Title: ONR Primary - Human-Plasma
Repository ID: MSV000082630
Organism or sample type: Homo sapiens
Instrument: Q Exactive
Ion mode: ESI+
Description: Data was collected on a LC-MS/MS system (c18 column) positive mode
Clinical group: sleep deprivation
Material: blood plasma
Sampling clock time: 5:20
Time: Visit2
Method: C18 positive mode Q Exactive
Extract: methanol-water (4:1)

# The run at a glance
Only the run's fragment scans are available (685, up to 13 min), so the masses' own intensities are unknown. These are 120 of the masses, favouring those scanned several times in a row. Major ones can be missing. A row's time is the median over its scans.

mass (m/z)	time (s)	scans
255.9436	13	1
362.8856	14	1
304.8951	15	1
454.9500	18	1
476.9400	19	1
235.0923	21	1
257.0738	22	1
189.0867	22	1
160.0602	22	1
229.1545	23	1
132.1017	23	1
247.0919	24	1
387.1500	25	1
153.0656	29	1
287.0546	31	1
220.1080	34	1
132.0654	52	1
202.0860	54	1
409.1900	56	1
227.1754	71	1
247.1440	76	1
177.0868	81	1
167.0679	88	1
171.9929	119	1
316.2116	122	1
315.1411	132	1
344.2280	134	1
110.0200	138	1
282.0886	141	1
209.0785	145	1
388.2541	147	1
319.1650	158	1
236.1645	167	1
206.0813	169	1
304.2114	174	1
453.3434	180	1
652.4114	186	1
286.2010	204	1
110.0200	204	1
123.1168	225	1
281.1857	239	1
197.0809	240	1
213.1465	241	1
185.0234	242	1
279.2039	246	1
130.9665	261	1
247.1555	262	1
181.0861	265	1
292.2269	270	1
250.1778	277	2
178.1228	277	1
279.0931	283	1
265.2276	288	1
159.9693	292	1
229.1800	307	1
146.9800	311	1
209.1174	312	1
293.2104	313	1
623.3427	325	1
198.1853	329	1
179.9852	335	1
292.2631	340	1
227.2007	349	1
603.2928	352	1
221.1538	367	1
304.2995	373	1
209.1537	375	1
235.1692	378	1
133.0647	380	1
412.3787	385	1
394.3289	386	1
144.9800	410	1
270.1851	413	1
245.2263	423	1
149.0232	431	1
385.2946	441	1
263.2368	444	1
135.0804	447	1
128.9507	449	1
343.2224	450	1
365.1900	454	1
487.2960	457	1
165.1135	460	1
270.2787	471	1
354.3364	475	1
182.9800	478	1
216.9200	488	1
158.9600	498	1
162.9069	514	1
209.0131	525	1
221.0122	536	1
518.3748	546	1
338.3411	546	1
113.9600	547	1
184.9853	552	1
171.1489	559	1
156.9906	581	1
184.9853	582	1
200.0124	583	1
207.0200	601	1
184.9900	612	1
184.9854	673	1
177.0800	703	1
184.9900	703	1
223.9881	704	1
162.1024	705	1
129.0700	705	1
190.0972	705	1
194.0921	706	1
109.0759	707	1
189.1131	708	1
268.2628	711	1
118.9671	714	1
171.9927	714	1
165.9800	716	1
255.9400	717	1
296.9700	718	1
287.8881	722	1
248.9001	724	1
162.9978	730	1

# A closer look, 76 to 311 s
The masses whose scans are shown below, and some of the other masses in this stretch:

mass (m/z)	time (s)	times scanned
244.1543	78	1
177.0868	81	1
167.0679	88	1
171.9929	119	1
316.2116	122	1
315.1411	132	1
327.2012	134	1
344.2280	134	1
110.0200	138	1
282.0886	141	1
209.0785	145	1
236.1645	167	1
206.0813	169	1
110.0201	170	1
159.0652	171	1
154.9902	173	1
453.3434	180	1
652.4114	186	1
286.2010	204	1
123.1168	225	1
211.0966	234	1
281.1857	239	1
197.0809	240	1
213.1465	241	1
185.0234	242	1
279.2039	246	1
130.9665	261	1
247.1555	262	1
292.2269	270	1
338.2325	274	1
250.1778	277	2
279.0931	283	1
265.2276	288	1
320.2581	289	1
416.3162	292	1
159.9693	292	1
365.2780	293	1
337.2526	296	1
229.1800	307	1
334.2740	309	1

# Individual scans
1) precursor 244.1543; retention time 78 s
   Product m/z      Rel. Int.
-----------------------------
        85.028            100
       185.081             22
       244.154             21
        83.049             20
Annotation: Ion formula C12H22NO4+; adduct and structure open. Likely class: Fatty Acyls.
Annotated peaks:
  244.154 C12H22NO4+ precursor
  185.081 C9H13O4+
  85.028 C4H5O2+
  83.049 C5H7O+

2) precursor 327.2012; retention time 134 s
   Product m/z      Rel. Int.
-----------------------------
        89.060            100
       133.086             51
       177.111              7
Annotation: Ion formula C14H31O8+; adduct and structure open. Likely class: Organooxygen compounds.
Annotated peaks:
  177.111 C8H17O4+
  133.086 C6H13O3+
  89.060 C4H9O2+

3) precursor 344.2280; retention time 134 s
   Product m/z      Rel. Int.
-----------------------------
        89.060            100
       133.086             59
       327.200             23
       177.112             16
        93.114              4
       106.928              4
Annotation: heptaethylene glycol, OCCOCCOCCOCCOCCOCCOCCO; C14H30O8, [M+NH4]+. No standard was run. Likely class: Organooxygen compounds.
Annotated peaks:
  327.200 C14H31O8+
  177.112 C8H17O4+
  133.086 C6H13O3+
  89.060 C4H9O2+
Chance of each structure for C14H30O8 [M+NH4]+:
  heptaethylene glycol, OCCOCCOCCOCCOCCOCCOCCO 95%
  something else 5%

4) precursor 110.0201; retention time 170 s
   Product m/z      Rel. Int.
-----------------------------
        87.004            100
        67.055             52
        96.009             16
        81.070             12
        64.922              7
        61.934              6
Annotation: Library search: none. No confident formula.

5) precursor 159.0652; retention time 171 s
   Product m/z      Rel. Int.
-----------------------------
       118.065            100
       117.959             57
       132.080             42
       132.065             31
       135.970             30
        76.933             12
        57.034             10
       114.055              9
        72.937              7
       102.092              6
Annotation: Likely inorganic or metal-containing ion. A better scan would help confirm this.

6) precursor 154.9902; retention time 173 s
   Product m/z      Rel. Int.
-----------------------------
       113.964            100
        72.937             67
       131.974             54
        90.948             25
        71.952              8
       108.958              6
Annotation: Likely inorganic or metal-containing ion.

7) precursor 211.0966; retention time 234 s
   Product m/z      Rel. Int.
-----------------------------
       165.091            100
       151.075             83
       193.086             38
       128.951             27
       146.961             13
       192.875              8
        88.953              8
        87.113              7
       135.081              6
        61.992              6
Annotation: C11H15O4+; most likely C11H14O4 as [M+H]+. No structure assigned.
Annotated peaks:
  193.086 C11H13O3+
  165.091 C10H13O2+
  151.075 C9H11O2+
  135.081 C9H11O+
Chance of each structure for C11H14O4 [M+H]+:
  3-(3,5-dimethoxyphenyl)propanoic acid, COc1cc(CCC(=O)O)cc(OC)c1 38%
  something else 62%

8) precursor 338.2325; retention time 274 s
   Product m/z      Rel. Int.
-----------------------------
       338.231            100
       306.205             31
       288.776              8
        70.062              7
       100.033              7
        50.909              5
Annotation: Ion formula C19H32NO4+; adduct and structure open.
Annotated peaks:
  338.231 C19H32NO4+ precursor
  306.205 C18H28NO3+
Chance of each structure for C19H31NO4 [M+H]+:
  C=C1CCCC2(C)CC3OC(=O)C(CNCC(OC)OC)C3CC12 23%
  COCCCNCC1C(=O)OC2CC3(C)CCCC4(CO4)C3CC21 16%
  COC1CC2C(CCN3CC4C(CCC5OCOC54)CC23)CC1O 3%
  something else 58%

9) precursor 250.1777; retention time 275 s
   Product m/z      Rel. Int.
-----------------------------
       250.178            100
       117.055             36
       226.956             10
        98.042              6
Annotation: Ion formula C13H25NNaO2+; adduct and structure open. Another ion of the same compound would help confirm this.

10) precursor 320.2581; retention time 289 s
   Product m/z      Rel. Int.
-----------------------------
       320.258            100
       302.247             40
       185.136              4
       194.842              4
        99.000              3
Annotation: Ion formula C20H34NO2+; adduct and structure open.
Annotated peaks:
  320.258 C20H34NO2+ precursor
  302.247 C20H32NO+
Chance of each structure for C20H33NO2 [M+H]+:
  CC(O)C1CCC2C3CCC4NC(=O)CCC4(C)C3CCC12C 7%
  CC12CCCC1C1CCC3CC(=O)NC(CO)CC3(C)C1CC2 3%
  something else 90%

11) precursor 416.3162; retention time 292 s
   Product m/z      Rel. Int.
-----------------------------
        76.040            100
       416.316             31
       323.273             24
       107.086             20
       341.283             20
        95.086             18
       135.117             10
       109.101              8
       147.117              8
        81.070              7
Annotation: Ion formula C26H42NO3+; adduct and structure open.
Annotated peaks:
  416.316 C26H42NO3+ precursor
  341.283 C24H37O+
  323.273 C24H35+
  147.117 C11H15+
  135.117 C10H15+
  109.101 C8H13+
  107.086 C8H11+
  95.086 C7H11+
  81.070 C6H9+
  76.040 C2H6NO2+

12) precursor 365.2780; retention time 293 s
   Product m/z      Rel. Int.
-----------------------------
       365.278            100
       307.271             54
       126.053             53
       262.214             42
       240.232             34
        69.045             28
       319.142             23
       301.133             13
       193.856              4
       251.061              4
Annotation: [M+Na]+ of C19H38N2O3: Lauramidopropyl betaine, CCCCCCCCCCCC(=O)NCCC[N+](C)(C)CC(=O)[O-], or an isomer much like it. Likely class: Carboxylic acids and derivatives.
Annotated peaks:
  365.278 C19H38N2NaO3+ precursor
  307.271 C17H36N2NaO+
  262.214 C15H29NNaO+
  240.232 C15H30NO+
  126.053 C4H9NNaO2+
  69.045 C3H5N2+

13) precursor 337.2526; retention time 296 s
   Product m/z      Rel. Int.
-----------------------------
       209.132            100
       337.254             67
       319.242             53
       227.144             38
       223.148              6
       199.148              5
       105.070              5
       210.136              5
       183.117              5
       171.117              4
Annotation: Best ion formula, uncertain: C24H33O+.
Annotated peaks:
  337.254 C24H33O+ precursor
  319.242 C24H31+
  227.144 C16H19O+
  223.148 C17H19+
  209.132 C16H17+
  199.148 C15H19+
  183.117 C14H15+
  105.070 C8H9+

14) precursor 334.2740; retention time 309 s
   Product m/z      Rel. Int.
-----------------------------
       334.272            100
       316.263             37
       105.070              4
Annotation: Ion formula C21H36NO2+; adduct and structure open.
Annotated peaks:
  334.272 C21H36NO2+ precursor
  316.263 C21H34NO+
  105.070 C8H9+

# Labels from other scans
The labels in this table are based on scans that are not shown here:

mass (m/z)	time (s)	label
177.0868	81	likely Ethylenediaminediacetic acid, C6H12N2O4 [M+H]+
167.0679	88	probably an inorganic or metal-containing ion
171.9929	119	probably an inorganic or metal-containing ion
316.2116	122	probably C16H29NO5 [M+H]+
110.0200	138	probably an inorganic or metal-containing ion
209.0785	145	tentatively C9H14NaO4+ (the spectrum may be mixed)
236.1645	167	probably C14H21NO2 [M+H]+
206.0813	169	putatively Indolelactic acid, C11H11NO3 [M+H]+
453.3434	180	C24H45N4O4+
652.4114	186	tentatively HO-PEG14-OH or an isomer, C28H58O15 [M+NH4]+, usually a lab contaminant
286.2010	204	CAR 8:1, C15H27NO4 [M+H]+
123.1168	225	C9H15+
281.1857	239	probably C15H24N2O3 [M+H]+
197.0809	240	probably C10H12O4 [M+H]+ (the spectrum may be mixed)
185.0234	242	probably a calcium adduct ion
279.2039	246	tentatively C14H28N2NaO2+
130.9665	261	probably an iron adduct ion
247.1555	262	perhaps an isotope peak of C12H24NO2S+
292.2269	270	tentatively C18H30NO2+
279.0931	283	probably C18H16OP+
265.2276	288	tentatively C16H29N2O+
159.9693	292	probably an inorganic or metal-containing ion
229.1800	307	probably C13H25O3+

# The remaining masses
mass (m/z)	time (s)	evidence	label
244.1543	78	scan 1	C12H22NO4+
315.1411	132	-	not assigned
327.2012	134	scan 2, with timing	probably [M+H]+ of the molecule that gives 344.2280 (heptaethylene glycol), usually a lab contaminant
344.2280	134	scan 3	heptaethylene glycol, C14H30O8 [M+NH4]+, usually a lab contaminant
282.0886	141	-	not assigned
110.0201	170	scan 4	not assigned
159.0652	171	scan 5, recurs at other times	probably an inorganic or metal-containing ion (perhaps background, or a peak's tail)
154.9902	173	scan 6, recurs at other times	probably an inorganic or metal-containing ion (perhaps background, or a peak's tail)
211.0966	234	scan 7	probably C11H14O4 [M+H]+
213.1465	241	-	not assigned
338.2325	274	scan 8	C19H32NO4+
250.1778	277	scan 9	probably C13H25NNaO2+
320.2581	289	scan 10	C20H34NO2+
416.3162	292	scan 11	C26H42NO3+
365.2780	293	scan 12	Lauramidopropyl betaine or an isomer, C19H38N2O3 [M+Na]+, usually a lab contaminant
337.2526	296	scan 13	tentatively C24H33O+
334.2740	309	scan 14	C21H36NO2+

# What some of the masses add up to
- At 134 s, 2 masses probably come from one molecule, heptaethylene glycol (C14H30O8), usually a lab contaminant: 344.2280 [M+NH4]+ and 327.2012 [M+H]+.